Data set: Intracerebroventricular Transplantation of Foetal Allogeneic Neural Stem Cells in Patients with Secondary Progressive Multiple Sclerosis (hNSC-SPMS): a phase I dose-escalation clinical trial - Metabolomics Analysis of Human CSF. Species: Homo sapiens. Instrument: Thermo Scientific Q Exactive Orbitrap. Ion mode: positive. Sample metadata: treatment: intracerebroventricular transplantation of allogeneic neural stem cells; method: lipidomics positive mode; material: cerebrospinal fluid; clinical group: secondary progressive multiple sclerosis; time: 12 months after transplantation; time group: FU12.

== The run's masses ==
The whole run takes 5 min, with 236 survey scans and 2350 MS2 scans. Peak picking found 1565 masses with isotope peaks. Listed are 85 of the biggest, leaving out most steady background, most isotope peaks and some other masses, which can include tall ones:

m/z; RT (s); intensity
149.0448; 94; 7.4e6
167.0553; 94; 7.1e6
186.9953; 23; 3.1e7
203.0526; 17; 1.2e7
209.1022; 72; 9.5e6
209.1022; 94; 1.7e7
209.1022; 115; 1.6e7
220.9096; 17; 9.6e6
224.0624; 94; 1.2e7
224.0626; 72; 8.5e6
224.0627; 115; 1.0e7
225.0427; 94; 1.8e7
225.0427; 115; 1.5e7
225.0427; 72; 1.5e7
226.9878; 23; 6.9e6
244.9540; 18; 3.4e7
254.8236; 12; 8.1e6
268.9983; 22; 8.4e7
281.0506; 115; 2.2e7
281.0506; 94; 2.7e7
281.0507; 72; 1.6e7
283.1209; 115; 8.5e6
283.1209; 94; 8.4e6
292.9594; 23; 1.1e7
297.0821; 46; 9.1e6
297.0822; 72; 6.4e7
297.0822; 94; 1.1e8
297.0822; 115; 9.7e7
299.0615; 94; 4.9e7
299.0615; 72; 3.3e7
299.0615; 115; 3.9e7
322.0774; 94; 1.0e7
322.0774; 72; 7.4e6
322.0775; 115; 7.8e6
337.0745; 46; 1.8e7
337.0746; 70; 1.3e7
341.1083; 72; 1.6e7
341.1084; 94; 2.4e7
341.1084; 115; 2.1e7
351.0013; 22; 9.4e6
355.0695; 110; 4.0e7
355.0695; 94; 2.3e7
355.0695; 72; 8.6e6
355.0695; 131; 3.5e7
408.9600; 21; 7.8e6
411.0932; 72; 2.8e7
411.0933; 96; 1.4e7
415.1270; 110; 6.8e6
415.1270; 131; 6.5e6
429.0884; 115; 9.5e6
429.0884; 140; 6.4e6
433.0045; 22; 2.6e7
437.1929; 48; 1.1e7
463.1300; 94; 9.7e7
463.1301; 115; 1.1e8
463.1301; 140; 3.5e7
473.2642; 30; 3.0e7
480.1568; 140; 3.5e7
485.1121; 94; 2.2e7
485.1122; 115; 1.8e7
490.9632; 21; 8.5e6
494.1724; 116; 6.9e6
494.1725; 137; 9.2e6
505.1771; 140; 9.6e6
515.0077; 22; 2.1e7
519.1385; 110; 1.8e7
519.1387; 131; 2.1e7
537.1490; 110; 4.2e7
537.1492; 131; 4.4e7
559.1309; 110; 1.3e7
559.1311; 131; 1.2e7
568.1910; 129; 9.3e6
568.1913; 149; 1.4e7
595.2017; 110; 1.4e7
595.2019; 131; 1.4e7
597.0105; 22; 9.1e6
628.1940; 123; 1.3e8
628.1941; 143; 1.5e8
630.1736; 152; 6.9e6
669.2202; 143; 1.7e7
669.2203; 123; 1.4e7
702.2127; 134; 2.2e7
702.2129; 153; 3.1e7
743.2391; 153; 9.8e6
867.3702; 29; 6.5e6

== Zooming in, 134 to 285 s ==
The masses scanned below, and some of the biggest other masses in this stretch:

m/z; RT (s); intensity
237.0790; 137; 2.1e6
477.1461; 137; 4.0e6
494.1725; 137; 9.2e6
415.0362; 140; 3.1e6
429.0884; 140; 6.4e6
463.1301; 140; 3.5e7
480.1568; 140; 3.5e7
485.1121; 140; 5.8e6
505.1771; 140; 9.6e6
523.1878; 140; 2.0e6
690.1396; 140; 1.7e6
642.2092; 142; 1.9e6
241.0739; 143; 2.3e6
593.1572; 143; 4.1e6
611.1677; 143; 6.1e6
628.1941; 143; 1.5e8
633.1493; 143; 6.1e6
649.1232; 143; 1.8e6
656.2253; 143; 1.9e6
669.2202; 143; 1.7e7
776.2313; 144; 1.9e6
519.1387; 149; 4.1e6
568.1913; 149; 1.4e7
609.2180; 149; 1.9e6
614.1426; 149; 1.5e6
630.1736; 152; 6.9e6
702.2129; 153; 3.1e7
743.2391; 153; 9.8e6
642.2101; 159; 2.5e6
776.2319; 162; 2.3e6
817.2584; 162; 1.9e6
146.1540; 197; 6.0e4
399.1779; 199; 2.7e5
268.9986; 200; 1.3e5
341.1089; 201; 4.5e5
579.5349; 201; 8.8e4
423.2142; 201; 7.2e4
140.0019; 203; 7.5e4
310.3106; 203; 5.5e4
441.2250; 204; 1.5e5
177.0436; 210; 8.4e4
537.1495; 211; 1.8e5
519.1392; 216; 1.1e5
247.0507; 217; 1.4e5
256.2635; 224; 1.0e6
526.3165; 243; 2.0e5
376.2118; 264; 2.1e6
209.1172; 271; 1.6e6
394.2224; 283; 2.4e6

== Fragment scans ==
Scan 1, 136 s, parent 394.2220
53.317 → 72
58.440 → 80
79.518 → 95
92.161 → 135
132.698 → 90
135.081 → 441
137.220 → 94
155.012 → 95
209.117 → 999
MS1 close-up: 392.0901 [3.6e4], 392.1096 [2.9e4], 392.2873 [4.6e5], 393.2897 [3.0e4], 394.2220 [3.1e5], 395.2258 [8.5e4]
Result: [M+NH4]+ of C21H28O6, probably Bisphenol A bis(2,3-dihydroxypropyl) ether, CC(C)(c1ccc(OCC(O)CO)cc1)c1ccc(OCC(O)CO)cc1. Likely class: Benzene and substituted derivatives.
Peak formulas, by exact mass: m/z 209.117 C12H17O3+ from *C(C)(C)c1ccc(OCC(O)CO)cc1; m/z 135.081 C9H11O+
Ranked candidates for C21H28O6 [M+NH4]+: Bisphenol A bis(2,3-dihydroxypropyl) ether, CC(C)(c1ccc(OCC(O)CO)cc1)c1ccc(OCC(O)CO)cc1 74%; not listed 26%

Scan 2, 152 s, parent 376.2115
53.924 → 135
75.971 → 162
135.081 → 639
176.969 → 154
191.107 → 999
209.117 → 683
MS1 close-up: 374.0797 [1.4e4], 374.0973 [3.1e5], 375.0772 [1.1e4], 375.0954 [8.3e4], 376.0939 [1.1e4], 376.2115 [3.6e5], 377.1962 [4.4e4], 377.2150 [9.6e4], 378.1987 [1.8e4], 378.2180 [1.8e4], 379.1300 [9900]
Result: [M+NH4]+ of C21H26O5, probably Bisphenol A (2,3-dihydroxypropyl) glycidyl ether, CC(C)(c1ccc(OCC(O)CO)cc1)c1ccc(OCC2CO2)cc1. Likely class: Benzene and substituted derivatives.
Peak formulas, by exact mass: m/z 209.117 C12H17O3+ from *C(C)(C)c1ccc(OCC(O)CO)cc1; m/z 191.107 C12H15O2+ from *C(C)(C)c1ccc(OCC2CO2)cc1; m/z 135.081 C9H11O+
Ranked candidates for C21H26O5 [M+NH4]+: Bisphenol A (2,3-dihydroxypropyl) glycidyl ether, CC(C)(c1ccc(OCC(O)CO)cc1)c1ccc(OCC2CO2)cc1 87%; not listed 13%

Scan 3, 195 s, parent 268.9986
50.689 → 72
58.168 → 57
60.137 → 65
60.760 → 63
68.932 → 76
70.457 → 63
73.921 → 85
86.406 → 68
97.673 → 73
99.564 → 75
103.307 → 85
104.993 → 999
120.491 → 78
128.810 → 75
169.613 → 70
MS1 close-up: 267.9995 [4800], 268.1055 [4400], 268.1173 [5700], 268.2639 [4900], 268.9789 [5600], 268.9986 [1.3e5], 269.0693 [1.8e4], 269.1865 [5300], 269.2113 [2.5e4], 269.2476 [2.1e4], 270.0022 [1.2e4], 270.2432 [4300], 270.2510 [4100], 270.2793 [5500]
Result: Reads as salt cluster ion (C6H9O6Na4+). A better scan would help confirm this.

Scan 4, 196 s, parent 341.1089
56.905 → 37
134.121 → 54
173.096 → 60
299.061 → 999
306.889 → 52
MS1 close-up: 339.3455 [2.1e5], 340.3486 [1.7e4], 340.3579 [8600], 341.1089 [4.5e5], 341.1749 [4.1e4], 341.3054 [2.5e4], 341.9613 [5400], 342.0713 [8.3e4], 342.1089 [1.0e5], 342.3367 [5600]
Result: Likely siloxane background ion. A better scan would help confirm this.

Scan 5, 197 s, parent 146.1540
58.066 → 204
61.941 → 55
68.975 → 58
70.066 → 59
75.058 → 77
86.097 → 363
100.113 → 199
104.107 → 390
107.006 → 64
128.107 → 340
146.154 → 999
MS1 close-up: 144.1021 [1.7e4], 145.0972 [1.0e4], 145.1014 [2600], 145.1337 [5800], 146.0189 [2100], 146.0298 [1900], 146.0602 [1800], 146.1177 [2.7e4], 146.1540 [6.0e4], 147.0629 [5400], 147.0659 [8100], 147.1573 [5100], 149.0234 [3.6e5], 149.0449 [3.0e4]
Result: C8H20NO+; most likely C8H19NO as [M+H]+. No structure assigned.
Peak formulas, by exact mass: m/z 146.154 C8H20NO+ (precursor); m/z 104.107 C5H14NO+ loss of C3H6; m/z 100.113 C6H14N+ loss of C2H6O; m/z 86.097 C5H12N+ loss of C3H8O; m/z 70.066 C4H8N+; m/z 58.066 C3H8N+ loss of C5H12O

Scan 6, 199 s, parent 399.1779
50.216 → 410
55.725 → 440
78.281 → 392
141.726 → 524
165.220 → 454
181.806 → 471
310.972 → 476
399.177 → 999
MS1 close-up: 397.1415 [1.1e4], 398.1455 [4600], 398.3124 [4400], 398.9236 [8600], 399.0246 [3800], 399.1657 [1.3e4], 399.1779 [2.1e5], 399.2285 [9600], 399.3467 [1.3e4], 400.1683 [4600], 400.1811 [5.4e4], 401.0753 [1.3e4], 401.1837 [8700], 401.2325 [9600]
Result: Ion formula C21H28NaO6+; adduct and structure open. Another ion of the same compound would help confirm this. Much of the strong signal is not assigned to this ion.

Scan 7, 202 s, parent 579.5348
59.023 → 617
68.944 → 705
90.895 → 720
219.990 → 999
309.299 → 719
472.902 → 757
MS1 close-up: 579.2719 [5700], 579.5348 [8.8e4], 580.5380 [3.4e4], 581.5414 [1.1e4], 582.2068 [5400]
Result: Tentative composition C37H71O4+. A better scan would help confirm this. Much of the strong signal is not assigned to this ion.

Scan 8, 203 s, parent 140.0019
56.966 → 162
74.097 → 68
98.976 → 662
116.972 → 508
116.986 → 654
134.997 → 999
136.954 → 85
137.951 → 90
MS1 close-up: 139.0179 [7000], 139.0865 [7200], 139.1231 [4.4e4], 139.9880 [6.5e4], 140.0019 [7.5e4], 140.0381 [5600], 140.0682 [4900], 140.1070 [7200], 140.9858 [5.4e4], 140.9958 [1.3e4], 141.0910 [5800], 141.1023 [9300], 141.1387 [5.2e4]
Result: Likely inorganic or metal-containing ion. The spectrum may be mixed.

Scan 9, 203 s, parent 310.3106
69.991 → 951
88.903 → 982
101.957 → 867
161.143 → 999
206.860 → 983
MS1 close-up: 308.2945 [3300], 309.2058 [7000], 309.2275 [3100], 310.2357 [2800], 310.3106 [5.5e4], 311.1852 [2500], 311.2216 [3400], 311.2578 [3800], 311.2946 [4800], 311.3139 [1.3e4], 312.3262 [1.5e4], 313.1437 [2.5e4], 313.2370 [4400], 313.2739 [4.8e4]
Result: Tentative composition C20H40NO+. Much of the strong signal is not assigned to this ion.

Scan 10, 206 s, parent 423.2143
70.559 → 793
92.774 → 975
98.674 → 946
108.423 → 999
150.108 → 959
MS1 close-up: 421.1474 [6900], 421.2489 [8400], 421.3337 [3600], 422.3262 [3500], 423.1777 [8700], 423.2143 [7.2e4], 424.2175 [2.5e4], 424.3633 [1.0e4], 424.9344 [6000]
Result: Ion formula C24H32NaO5+; adduct and structure open. Another ion of the same compound would help confirm this. Much of the strong signal is not assigned to this ion.

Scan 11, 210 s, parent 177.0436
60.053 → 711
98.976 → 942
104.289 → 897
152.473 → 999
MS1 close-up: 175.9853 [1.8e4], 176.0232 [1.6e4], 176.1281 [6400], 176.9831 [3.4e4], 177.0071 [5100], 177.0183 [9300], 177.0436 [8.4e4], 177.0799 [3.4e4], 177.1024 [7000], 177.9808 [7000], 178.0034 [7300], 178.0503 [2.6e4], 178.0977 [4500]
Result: Reads as calcium adduct ion (CaC5H13O4+). A better scan would help confirm this. The spectrum may be mixed.

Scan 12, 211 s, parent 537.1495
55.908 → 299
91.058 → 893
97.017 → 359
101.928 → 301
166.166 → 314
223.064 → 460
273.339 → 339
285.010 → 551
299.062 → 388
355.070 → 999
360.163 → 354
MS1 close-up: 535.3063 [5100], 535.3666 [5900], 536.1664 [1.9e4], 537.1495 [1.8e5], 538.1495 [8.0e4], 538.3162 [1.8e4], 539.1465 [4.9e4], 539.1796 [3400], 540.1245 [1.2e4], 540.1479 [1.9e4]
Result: Likely siloxane background ion.

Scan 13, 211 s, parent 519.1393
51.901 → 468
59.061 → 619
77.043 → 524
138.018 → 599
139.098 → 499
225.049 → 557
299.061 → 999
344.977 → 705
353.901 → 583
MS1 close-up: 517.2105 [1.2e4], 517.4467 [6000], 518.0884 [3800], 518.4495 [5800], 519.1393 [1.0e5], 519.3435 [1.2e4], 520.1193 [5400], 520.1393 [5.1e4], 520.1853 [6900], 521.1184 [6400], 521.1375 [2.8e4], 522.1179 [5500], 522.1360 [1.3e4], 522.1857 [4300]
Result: Likely siloxane background ion. A better scan would help confirm this.

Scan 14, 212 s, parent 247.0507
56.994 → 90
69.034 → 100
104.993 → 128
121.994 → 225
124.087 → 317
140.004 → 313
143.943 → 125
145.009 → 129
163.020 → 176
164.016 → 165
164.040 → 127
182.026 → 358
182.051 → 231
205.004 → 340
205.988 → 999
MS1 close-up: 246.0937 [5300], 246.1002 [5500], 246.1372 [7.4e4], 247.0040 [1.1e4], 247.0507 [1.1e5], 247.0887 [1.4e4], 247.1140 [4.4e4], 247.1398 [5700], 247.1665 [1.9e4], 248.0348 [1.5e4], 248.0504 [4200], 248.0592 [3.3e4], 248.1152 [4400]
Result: Likely inorganic or metal-containing ion. A better scan would help confirm this.

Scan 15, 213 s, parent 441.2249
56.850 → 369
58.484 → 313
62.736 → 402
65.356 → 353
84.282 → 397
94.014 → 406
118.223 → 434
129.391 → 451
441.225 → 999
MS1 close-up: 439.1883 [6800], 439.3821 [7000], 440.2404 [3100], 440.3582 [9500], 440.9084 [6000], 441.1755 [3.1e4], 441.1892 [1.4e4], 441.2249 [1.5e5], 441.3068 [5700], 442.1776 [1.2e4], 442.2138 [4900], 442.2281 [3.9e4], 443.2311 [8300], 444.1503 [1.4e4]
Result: Ion formula C24H34NaO6+; adduct and structure open. Another ion of the same compound would help confirm this. Much of the strong signal is not assigned to this ion.

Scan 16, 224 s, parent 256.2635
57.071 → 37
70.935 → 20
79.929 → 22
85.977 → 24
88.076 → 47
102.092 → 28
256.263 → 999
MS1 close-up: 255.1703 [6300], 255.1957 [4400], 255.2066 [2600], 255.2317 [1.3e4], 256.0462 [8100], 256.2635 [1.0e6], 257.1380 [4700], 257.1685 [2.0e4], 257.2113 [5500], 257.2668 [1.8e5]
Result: Ion formula C16H34NO+; adduct and structure open.
Peak formulas, by exact mass: m/z 256.263 C16H34NO+ (precursor); m/z 102.092 C5H12NO+; m/z 88.076 C4H10NO+; m/z 57.071 C4H9+
Ranked candidates for C16H33NO [M+H]+: 4-Dodecylmorpholine, CCCCCCCCCCCCN1CCOCC1 28%; Palmitamide, CCCCCCCCCCCCCCCC(N)=O 12%; not listed 60%

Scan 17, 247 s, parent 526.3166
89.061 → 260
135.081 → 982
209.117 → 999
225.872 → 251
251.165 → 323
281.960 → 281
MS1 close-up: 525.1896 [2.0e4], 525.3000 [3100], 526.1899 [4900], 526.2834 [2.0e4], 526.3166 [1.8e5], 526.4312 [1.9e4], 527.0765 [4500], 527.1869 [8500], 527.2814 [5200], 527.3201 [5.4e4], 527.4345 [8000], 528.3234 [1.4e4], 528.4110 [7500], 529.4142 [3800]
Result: C31H44NO6+; most likely C31H40O6 as [M+NH4]+. No structure assigned. Likely class: Benzene and substituted derivatives.
Peak formulas, by exact mass: m/z 251.165 C15H23O3+; m/z 209.117 C12H17O3+; m/z 135.081 C9H11O+

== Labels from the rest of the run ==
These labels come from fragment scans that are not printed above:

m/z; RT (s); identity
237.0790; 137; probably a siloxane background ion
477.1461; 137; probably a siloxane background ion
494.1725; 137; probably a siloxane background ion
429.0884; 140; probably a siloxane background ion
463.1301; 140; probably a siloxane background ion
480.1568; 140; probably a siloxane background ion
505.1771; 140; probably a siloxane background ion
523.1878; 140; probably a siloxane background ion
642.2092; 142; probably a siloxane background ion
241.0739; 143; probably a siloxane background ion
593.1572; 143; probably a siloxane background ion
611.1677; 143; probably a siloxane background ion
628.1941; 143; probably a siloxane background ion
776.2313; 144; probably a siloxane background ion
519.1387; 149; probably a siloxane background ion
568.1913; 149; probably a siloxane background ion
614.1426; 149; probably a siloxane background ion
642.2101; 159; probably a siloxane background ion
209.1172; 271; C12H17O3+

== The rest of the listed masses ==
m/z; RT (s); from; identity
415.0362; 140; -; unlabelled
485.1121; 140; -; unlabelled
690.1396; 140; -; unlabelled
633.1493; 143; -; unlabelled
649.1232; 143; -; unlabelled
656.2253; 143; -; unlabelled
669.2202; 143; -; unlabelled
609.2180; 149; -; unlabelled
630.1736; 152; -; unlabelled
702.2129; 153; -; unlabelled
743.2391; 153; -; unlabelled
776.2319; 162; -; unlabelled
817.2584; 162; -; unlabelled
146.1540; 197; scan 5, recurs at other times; probably C8H19NO [M+H]+ (perhaps background, or a peak's tail)
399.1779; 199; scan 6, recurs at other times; probably C21H28NaO6+ (the spectrum may be mixed) (perhaps background, or a peak's tail)
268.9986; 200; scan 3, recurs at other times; probably a salt cluster ion (perhaps background, or a peak's tail)
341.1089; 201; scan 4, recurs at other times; probably a siloxane background ion (perhaps background, or a peak's tail)
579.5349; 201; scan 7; tentatively C37H71O4+ (the spectrum may be mixed)
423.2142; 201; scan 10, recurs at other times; probably C24H32NaO5+ (the spectrum may be mixed) (perhaps background, or a peak's tail)
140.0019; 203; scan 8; probably an inorganic or metal-containing ion
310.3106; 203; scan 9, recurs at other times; tentatively C20H40NO+ (the spectrum may be mixed) (perhaps background, or a peak's tail)
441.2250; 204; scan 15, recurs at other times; probably C24H34NaO6+ (the spectrum may be mixed) (perhaps background, or a peak's tail)
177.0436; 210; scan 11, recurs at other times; probably a calcium adduct ion (perhaps background, or a peak's tail)
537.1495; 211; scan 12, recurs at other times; probably a siloxane background ion (perhaps background, or a peak's tail)
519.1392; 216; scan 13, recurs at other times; probably a siloxane background ion (perhaps background, or a peak's tail)
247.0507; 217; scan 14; probably an inorganic or metal-containing ion
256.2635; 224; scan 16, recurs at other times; C16H34NO+ (perhaps background, or a peak's tail)
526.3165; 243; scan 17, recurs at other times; probably C31H40O6 [M+NH4]+ (perhaps background, or a peak's tail)
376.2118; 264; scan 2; likely Bisphenol A (2,3-dihydroxypropyl) glycidyl ether, C21H26O5 [M+NH4]+, usually a lab contaminant
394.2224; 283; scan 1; likely Bisphenol A bis(2,3-dihydroxypropyl) ether, C21H28O6 [M+NH4]+, usually a lab contaminant